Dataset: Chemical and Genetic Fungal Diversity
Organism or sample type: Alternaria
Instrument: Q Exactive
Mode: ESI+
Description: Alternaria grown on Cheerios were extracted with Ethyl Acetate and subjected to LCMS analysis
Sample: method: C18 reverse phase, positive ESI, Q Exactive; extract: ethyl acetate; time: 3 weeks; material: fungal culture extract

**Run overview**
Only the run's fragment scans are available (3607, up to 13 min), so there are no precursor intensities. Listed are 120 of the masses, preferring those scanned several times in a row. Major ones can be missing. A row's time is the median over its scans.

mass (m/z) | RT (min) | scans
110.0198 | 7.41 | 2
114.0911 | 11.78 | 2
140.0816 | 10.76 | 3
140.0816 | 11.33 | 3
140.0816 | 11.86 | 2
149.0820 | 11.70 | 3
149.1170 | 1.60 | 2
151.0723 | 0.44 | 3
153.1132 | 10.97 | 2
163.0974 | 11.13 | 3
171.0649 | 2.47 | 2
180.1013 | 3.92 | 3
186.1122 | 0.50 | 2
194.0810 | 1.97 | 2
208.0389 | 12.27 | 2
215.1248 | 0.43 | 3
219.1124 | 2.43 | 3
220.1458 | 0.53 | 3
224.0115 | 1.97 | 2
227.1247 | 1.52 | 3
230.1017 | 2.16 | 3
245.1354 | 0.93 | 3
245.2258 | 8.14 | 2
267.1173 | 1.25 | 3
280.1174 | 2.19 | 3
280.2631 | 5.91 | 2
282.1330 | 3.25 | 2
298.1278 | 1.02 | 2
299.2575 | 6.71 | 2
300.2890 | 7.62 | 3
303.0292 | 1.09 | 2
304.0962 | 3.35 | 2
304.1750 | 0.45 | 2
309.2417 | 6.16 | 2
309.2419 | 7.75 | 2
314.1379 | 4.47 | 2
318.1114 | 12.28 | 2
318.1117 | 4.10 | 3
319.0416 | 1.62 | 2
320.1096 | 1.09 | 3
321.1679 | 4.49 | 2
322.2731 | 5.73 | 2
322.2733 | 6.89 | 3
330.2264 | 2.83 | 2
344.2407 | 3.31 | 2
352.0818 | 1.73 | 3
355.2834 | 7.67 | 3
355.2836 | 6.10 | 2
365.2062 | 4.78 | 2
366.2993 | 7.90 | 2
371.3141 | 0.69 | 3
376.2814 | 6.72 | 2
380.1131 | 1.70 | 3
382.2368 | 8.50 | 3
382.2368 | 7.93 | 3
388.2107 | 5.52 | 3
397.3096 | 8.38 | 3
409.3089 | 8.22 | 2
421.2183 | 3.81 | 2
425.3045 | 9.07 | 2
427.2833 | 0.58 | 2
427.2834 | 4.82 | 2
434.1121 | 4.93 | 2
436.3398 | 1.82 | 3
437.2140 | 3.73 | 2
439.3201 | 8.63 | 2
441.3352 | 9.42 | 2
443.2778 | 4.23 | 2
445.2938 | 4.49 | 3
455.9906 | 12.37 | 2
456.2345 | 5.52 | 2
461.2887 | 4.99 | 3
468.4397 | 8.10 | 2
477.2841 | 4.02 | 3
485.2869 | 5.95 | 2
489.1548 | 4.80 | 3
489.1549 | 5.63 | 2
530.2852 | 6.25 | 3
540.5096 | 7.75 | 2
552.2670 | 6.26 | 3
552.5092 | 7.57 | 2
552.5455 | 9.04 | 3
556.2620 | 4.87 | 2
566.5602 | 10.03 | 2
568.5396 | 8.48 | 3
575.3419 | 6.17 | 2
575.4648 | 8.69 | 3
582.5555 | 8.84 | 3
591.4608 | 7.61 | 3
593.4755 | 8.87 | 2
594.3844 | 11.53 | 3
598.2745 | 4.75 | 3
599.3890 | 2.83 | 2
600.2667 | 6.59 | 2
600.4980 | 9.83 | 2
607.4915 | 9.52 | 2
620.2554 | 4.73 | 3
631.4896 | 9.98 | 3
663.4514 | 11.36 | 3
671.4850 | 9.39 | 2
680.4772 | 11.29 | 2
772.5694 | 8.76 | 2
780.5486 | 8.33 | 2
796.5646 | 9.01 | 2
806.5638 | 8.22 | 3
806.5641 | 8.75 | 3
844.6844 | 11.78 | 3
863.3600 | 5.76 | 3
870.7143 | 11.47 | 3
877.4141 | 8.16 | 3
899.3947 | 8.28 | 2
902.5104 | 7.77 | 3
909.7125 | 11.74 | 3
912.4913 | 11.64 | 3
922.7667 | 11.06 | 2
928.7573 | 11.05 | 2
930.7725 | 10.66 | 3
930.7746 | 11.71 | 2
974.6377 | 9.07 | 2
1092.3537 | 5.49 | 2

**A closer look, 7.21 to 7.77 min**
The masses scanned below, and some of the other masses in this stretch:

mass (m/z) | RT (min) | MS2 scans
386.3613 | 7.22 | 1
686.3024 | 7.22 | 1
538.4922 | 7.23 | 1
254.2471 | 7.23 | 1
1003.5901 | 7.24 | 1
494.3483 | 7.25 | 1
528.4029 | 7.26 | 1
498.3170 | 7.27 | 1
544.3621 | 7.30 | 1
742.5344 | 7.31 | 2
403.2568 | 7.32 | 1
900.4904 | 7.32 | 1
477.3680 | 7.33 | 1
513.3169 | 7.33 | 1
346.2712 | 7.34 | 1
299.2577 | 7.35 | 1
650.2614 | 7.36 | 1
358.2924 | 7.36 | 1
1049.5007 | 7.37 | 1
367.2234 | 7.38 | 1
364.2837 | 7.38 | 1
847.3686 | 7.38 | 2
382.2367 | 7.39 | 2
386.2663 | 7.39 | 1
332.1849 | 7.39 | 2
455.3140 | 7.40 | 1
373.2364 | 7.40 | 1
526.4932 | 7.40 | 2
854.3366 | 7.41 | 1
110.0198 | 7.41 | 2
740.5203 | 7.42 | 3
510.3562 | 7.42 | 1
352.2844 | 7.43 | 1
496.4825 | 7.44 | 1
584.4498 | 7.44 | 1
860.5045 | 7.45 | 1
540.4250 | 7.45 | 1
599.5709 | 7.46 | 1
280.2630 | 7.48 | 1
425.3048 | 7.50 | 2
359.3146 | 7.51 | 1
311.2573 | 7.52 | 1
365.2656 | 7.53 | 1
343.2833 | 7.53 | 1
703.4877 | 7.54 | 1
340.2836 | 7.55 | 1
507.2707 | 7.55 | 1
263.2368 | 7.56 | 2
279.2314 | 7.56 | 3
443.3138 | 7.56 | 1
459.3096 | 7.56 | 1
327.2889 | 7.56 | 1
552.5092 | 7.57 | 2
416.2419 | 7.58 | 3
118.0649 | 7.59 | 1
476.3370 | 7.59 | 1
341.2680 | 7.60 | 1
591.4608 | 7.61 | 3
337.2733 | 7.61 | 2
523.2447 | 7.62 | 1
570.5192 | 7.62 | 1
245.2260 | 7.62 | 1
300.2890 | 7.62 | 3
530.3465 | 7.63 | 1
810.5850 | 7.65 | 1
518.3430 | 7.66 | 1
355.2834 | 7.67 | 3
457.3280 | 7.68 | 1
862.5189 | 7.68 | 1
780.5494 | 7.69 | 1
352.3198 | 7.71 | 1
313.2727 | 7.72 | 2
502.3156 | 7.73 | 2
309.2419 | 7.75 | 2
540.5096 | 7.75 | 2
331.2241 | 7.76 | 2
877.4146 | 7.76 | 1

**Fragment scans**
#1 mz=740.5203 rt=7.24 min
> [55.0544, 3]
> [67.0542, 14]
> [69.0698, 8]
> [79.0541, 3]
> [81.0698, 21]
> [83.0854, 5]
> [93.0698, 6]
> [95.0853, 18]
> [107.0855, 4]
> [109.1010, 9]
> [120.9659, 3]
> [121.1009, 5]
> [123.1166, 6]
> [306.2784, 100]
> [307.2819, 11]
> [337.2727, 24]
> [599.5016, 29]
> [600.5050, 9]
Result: Losses from the precursor: C2H8NO4P to 599.5016. Fragment formulas: 599.5016 C39H67O4+, 337.2727 C21H37O3+, 306.2784 C20H36NO+. Likely formula C41H74NO8P ([M+H]+, ion C41H75NO8P+). (p = 0.99) Likely class: Glycerophospholipids.

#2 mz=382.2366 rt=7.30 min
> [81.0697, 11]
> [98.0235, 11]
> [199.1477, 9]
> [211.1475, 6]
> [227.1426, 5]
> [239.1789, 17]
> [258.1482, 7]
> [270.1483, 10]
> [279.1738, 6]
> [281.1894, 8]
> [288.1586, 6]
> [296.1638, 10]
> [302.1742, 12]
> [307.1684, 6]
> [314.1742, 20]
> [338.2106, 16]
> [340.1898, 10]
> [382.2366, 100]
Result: Peaks explained: 338.2106 C22H28NO2+, 314.1742 C19H24NO3+, 302.1742 C18H24NO3+, 239.1789 C18H23+. Ion formula C24H32NO3+; adduct and structure open. (p = 1.00)

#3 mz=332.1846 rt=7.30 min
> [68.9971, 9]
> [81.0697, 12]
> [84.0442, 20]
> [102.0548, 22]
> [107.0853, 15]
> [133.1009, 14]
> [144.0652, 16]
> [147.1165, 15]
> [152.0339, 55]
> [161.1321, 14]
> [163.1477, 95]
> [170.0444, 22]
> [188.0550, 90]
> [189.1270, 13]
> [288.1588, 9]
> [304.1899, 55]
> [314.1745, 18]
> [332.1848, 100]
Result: Peaks explained: 304.1899 C18H26NO3+, 163.1477 C12H19+, 152.0339 C7H6NO3+, 102.0548 C4H8NO2+. Ion formula C19H26NO4+; adduct and structure open. (p = 1.00)

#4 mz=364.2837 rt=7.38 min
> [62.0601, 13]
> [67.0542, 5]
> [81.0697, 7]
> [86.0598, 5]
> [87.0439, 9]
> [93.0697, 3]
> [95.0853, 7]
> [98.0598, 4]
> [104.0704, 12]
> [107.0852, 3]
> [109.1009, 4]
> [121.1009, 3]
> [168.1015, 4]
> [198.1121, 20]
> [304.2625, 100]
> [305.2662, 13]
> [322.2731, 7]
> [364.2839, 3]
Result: Ion formula C22H38NO3+; adduct and structure open. (p = 0.99).
Ranked candidates for C22H37NO3 [M+H]+:
  CCC=CCC=CCC=CCCCCCCCC(=O)NCCOC(C)=O (in silico) (0.10)
  other (0.90)

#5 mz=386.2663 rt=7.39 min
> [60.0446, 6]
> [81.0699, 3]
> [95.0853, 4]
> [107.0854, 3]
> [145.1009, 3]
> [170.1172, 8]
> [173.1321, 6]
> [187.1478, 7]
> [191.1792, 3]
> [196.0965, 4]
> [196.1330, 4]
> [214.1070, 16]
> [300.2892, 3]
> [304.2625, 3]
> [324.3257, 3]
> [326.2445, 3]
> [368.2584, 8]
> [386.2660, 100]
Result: Losses from the precursor: C2H4O2 to 326.2445. Ion formula C22H37NNaO3+; adduct and structure open. This ion alone may not settle the call. (p = 0.97)

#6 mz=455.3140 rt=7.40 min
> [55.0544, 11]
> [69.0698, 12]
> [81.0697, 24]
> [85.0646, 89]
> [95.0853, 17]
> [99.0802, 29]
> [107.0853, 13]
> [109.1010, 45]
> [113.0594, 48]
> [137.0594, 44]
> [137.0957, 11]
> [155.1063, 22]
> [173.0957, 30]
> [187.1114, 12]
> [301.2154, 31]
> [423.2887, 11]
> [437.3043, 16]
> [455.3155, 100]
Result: Ion formula probably C29H43O4+. (p = 0.79)

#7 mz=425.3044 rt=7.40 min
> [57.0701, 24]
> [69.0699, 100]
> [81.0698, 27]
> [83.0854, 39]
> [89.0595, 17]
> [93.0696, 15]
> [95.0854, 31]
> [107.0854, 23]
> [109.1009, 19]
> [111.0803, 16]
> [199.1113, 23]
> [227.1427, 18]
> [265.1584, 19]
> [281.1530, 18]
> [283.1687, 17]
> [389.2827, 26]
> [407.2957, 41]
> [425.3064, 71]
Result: Assigned product ions: 95.0854 C7H11+, 83.0854 C6H11+, 69.0699 C5H9+. Ion formula C28H41O3+; adduct and structure open. (p = 1.00) Likely class: Steroids and steroid derivatives.

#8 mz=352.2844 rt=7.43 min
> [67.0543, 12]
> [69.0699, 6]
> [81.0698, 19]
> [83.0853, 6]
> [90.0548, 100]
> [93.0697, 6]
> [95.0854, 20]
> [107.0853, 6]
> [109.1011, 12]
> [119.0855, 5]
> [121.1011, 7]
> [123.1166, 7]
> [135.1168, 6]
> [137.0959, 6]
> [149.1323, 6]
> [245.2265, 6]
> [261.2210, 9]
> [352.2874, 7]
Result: C21H37NO3, seen as [M+H]+: FA 18:2 amide of alanine. The chain is known only by its carbons and double bonds. (N-acyl amide)

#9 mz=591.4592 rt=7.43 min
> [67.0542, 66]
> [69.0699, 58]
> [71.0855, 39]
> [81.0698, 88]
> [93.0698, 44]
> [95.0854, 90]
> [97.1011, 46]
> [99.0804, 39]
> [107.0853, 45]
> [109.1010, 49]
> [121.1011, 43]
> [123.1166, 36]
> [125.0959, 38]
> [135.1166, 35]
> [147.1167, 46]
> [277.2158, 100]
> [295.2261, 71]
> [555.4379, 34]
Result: Ion formula C36H63O6+; adduct and structure open. (p = 0.99)

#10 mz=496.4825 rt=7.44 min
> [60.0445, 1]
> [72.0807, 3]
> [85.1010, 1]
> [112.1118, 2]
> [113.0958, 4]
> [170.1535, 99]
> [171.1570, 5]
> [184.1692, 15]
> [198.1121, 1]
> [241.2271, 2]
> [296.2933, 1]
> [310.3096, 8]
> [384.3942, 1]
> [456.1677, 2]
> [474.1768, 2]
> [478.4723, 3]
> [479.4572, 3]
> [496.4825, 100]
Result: Likely formula C30H61N3O2 ([M+H]+, ion C30H62N3O2+). (p = 0.92). Likely class: Fatty Acyls.
Ranked candidates for C30H61N3O2 [M+H]+:
  CCCCCCCCCCCCCCCC(=O)NCCCCNCCCNC(=O)CCCCCC (in silico) (0.11)
  other (0.89)

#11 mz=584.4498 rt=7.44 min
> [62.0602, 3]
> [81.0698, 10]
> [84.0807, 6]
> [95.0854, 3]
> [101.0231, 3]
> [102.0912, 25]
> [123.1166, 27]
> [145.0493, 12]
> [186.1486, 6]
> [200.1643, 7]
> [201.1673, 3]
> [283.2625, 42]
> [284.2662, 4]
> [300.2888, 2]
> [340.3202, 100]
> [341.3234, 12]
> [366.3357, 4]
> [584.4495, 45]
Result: Assigned product ions: 340.3202 C21H42NO2+, 283.2625 C18H35O2+, 123.1166 C9H15+. Likely formula C33H61NO7 ([M+H]+, ion C33H62NO7+). (p = 0.93). Likely class: Fatty Acyls.
Ranked candidates for C33H61NO7 [M+H]+:
  CCCCCCCCCCCCCCCC(=O)OCCN1C(C)(C)CC(OC(=O)CCC(=O)OCCO)CC1(C)C (in silico) (0.19)
  other (0.81)

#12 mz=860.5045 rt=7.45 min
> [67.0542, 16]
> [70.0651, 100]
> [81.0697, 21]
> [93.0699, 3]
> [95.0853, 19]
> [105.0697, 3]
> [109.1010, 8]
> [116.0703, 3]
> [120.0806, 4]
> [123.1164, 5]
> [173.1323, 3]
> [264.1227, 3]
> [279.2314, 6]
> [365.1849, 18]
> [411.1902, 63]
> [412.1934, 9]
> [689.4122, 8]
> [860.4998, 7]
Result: Low-mass fragments fit 109.1010 C8H13+, 95.0853 C7H11+, 81.0697 C6H9+, 70.0651 C4H8N+, 67.0542 C5H7+. Commonly read as 70.0651 (proline immonium), though other structures fit. Formula: undetermined. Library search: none.

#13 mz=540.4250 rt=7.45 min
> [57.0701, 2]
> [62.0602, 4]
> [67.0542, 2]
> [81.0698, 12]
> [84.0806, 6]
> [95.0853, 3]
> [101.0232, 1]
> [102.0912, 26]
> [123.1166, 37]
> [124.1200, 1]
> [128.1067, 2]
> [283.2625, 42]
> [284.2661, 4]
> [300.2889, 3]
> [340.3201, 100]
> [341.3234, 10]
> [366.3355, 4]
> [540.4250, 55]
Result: Fragment formulas: 340.3201 C21H42NO2+, 283.2625 C18H35O2+. Ion formula C31H58NO6+; adduct and structure open. (p = 0.99)

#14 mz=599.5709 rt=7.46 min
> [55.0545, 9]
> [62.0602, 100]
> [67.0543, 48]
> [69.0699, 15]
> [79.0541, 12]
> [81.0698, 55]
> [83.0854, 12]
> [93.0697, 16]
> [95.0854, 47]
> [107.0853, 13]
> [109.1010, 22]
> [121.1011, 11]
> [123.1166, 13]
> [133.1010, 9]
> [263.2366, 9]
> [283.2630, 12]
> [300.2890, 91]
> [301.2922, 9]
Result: Ion formula C36H75N2O4+; adduct and structure open. (p = 1.00)

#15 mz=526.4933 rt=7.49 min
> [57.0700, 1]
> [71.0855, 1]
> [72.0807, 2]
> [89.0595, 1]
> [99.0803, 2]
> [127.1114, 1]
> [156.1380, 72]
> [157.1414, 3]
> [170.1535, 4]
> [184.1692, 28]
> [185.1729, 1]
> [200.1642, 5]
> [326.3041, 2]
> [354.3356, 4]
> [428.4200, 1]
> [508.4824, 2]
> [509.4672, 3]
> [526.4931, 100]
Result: Ion formula probably C31H64N3O3+. This scan alone may not settle the call. (p = 0.68)

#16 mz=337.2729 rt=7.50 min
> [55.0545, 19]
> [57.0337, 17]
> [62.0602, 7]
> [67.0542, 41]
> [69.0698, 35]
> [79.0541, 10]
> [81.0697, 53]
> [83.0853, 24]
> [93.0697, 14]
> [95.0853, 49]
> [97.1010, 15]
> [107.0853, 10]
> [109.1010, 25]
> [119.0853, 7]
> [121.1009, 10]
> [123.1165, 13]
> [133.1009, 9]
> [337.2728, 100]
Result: Assigned product ions: 95.0853 C7H11+, 81.0697 C6H9+, 69.0698 C5H9+, 67.0542 C5H7+. Ion formula C21H37O3+; adduct and structure open. (p = 1.00)

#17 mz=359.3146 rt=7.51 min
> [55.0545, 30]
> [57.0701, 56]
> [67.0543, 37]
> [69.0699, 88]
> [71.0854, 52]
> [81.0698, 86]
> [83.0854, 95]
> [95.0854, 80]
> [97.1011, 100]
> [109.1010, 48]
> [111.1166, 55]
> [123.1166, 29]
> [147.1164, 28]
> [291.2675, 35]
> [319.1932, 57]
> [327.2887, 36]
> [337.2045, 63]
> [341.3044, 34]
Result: Assigned product ions: 97.1011 C7H13+, 95.0854 C7H11+, 83.0854 C6H11+, 81.0698 C6H9+, 69.0699 C5H9+, 57.0701 C4H9+. Likely formula C21H42O4 ([M+H]+, ion C21H43O4+). (p = 0.99)

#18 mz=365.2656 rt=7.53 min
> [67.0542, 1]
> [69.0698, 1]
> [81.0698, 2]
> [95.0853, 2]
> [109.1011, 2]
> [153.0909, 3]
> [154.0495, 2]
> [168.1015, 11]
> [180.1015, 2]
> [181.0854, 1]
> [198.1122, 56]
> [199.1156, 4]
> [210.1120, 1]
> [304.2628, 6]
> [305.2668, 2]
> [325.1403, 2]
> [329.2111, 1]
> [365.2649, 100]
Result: Ion formula probably C20H38NaO4+. This ion alone may not settle the call.

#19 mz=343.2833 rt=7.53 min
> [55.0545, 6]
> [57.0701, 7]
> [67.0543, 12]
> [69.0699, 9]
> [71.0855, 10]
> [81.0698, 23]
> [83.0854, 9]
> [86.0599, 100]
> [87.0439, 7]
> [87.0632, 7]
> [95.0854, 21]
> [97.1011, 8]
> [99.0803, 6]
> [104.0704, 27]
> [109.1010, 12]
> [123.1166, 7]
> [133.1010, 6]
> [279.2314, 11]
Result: Likely formula C20H38O4 ([M+H]+, ion C20H39O4+). Some main peaks are unassigned, so the spectrum may be mixed.

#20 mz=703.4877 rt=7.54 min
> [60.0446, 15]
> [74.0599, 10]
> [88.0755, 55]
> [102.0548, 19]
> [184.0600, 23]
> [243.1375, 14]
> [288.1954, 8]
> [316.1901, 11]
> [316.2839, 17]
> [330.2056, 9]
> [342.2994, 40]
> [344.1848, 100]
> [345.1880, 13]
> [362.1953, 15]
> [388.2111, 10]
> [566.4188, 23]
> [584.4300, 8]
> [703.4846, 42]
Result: Low-mass fragments fit 102.0548 C4H8NO2+, 88.0755 C4H10NO+, 74.0599 C3H8NO+, 60.0446 C2H6NO+. Ranked ion formulas (unconfirmed): C40H67N2O8+ 0.62. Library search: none.

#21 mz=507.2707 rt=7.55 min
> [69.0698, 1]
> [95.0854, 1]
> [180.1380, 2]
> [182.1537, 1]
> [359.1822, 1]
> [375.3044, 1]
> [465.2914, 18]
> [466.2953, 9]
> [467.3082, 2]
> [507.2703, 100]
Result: Ion formula C29H40NaO6+; adduct and structure open. This ion alone may not settle the call.

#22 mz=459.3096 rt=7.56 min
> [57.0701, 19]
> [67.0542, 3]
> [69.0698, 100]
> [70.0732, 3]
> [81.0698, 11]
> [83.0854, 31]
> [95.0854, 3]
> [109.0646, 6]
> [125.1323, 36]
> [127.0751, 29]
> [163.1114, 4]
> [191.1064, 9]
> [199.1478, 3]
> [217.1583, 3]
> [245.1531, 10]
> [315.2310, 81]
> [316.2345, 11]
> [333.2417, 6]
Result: Tentatively Chaxine B, CC(C)C(C)C=CC(C)C1CCC2C(=CC(=O)OC3(C)CCC(O)CC3=O)C(=O)CCC21C or a related isomer (C28H42O5, [M+H]+). (p = 0.52). Likely class: Prenol lipids.
Ranked candidates for C28H42O5 [M+H]+:
  Chaxine B, CC(C)C(C)C=CC(C)C1CCC2C(=CC(=O)OC3(C)CCC(O)CC3=O)C(=O)CCC21C (0.38)
  CC(C)C(C)C=CC(C)C1CCC2C(=CC(=O)OC3CCC(C)(O)C(=O)C3)C(=O)CCC21C (0.22)
  other (0.40)

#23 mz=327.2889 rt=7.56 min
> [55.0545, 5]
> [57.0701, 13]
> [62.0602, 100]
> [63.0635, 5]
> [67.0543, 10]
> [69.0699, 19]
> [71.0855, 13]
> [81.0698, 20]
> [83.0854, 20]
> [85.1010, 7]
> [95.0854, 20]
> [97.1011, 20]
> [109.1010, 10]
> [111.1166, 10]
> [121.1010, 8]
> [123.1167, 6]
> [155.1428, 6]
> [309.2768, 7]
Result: Fragment formulas: 95.0854 C7H11+, 83.0854 C6H11+, 81.0698 C6H9+. Ion formula C20H39O3+; adduct and structure open. (p = 0.97)

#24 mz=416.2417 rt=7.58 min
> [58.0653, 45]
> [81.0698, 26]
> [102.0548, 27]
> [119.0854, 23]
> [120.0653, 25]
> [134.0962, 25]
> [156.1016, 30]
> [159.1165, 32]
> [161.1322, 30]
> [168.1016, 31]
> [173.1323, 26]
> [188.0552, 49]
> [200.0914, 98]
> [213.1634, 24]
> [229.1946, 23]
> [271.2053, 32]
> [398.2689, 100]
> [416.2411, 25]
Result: Losses from the precursor: C8H13NO5 to 213.1634. Likely formula C24H33NO5 ([M+H]+, ion C24H34NO5+). (p = 0.93)

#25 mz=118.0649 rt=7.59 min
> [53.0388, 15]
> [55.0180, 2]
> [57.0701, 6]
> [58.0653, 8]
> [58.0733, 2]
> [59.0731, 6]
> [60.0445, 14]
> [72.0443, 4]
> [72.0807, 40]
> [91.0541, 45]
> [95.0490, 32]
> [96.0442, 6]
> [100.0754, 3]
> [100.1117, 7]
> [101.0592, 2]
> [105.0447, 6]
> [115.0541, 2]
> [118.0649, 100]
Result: Losses from the precursor: HCN to 91.0541. Ion formula probably C8H8N+.

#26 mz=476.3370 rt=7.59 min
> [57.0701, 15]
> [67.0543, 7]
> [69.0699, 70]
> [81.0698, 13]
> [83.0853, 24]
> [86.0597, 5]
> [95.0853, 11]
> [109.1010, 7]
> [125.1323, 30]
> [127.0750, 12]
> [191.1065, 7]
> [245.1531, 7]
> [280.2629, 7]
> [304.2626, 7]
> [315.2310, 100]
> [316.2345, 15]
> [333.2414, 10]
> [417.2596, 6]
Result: Appears at about the same time as scan 22, and together they fit one molecule, C28H42O5, as [M+H]+ there and [M+NH4]+ here. Tentatively Chaxine B, CC(C)C(C)C=CC(C)C1CCC2C(=CC(=O)OC3(C)CCC(O)CC3=O)C(=O)CCC21C or a related isomer (C28H42O5, [M+NH4]+). (p = 0.51).
Ranked candidates for C28H42O5 [M+NH4]+:
  Chaxine B, CC(C)C(C)C=CC(C)C1CCC2C(=CC(=O)OC3(C)CCC(O)CC3=O)C(=O)CCC21C (0.33)
  CC(C)C(C)C=CC(C)C1CCC2C(=CC(=O)OC3CCC(C)(O)C(=O)C3)C(=O)CCC21C (0.14)
  other (0.53)

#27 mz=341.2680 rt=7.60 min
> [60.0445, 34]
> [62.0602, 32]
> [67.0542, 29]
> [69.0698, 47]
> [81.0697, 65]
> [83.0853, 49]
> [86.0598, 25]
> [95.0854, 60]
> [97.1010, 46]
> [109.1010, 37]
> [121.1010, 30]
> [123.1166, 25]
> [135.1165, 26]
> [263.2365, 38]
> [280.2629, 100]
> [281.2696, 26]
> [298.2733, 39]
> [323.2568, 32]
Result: Losses from the precursor: H2O to 323.2568. Assigned ions: 95.0854 C7H11+, 83.0853 C6H11+, 81.0697 C6H9+, 69.0698 C5H9+. Likely formula C20H36O4 ([M+H]+, ion C20H37O4+). (p = 0.70)

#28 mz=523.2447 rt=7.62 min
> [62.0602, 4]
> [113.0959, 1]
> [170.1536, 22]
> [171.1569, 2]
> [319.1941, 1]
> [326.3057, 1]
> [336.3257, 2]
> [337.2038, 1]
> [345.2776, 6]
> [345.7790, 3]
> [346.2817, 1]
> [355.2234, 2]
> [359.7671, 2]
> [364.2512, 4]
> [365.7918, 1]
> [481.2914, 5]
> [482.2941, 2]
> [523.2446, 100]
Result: Ion formula C29H40KO6+; adduct and structure open. This ion alone may not settle the call.

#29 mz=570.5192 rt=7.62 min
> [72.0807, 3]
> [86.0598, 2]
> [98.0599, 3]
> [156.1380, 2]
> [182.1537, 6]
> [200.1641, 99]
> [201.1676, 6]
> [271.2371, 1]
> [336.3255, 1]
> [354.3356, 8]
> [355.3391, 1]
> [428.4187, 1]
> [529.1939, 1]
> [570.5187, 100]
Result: Ranked ion formulas (unconfirmed): C33H68N3O4+ 0.22. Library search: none.

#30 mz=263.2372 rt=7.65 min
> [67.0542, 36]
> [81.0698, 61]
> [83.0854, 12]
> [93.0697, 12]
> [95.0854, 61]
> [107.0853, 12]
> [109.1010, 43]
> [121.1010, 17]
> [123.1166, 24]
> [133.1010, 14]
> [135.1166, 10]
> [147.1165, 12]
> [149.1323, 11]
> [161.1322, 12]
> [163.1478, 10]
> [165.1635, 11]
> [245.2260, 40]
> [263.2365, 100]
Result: Ion formula C18H31O+; adduct and structure open. (p = 1.00) Likely class: Fatty Acyls. Possibly formed in the source.

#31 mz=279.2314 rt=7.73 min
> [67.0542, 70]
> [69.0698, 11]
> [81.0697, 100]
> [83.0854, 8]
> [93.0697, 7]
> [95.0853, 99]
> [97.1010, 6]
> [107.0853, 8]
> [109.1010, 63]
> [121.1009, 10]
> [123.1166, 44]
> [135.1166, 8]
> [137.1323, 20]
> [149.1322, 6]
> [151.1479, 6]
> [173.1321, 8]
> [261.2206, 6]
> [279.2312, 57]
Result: Ion formula C18H31O2+; adduct and structure open. (p = 1.00) Likely class: Fatty Acyls.

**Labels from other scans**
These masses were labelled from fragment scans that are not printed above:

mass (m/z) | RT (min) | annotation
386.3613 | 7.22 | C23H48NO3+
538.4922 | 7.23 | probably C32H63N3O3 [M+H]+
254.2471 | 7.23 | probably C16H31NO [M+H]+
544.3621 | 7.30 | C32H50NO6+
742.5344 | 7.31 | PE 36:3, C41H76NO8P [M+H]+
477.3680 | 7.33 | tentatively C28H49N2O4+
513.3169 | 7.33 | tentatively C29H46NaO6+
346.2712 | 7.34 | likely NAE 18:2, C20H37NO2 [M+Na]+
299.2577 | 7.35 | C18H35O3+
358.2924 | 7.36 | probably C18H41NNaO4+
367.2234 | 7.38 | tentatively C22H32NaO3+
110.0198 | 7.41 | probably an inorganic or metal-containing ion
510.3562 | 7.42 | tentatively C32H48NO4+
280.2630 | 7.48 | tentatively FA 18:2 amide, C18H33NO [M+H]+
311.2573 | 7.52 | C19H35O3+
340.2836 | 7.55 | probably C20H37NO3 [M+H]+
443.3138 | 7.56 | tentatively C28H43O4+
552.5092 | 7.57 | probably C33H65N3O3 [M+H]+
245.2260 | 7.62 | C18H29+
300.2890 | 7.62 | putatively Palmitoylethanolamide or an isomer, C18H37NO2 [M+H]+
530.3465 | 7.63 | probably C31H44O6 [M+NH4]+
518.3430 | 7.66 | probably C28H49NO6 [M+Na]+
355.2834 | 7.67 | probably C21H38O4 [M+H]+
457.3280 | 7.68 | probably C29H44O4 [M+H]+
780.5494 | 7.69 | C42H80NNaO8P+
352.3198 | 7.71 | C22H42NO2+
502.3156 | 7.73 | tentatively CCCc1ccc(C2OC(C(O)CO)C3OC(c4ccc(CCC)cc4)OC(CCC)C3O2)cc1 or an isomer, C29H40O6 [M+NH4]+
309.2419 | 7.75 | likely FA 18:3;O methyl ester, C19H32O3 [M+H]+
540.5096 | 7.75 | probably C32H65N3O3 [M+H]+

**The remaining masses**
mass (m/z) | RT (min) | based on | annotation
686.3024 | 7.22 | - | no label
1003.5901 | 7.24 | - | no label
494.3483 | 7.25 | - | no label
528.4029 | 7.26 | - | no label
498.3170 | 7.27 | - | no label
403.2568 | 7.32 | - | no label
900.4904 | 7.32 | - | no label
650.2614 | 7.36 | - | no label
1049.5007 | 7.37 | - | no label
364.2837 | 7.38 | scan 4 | C22H38NO3+
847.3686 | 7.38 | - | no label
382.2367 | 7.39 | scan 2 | C24H32NO3+
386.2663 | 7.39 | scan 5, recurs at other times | probably C22H37NNaO3+ (perhaps background, or a peak's tail)
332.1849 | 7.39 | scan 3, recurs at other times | C19H26NO4+ (perhaps background, or a peak's tail)
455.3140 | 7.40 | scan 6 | tentatively C29H43O4+
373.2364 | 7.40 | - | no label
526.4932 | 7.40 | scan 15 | tentatively C31H64N3O3+
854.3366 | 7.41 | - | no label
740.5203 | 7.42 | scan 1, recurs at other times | probably C41H74NO8P [M+H]+ (perhaps background, or a peak's tail)
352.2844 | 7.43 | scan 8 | putatively FA 18:2 amide of alanine, C21H37NO3 [M+H]+
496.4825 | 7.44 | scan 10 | probably C30H61N3O2 [M+H]+
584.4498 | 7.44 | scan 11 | probably C33H61NO7 [M+H]+
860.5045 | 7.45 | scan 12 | no label
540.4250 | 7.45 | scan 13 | C31H58NO6+
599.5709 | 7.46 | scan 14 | C36H75N2O4+
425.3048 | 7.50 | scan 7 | C28H41O3+
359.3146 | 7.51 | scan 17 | probably C21H42O4 [M+H]+
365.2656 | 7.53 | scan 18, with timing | probably [M+Na]+ of the molecule that gives 343.2833 (C20H38O4)
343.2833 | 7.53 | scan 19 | probably C20H38O4 [M+H]+ (the spectrum may be mixed)
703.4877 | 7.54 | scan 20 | no label
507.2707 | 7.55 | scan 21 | probably C29H40NaO6+
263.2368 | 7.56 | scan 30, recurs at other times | C18H31O+ (perhaps background, or a peak's tail)
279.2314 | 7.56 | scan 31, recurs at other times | C18H31O2+ (perhaps background, or a peak's tail)
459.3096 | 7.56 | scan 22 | tentatively Chaxine B or an isomer, C28H42O5 [M+H]+
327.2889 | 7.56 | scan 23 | C20H39O3+
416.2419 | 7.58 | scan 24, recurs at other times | probably C24H33NO5 [M+H]+ (perhaps background, or a peak's tail)
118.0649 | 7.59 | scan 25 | tentatively C8H8N+
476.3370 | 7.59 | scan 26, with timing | probably [M+NH4]+ of the molecule that gives 459.3096 (tentatively Chaxine B or an isomer)
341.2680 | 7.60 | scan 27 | probably C20H36O4 [M+H]+
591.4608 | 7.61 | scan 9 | C36H63O6+
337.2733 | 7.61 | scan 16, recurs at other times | C21H37O3+ (perhaps background, or a peak's tail)
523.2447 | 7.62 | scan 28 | probably C29H40KO6+
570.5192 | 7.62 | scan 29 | no label
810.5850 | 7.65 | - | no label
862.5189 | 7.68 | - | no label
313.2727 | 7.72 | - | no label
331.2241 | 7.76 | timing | probably [M+Na]+ of the molecule that gives 309.2419 (likely FA 18:3;O methyl ester)
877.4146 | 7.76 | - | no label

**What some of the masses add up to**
- At 7.53 min, 2 masses probably come from one molecule, C20H38O4: 343.2833 [M+H]+ and 365.2656 [M+Na]+.
- At 7.56 min, 2 masses probably come from one molecule, tentatively Chaxine B or an isomer (C28H42O5): 459.3096 [M+H]+ and 476.3370 [M+NH4]+.
- At 7.75 min, 2 masses probably come from one molecule, likely FA 18:3;O methyl ester (C19H32O3): 309.2419 [M+H]+ and 331.2241 [M+Na]+.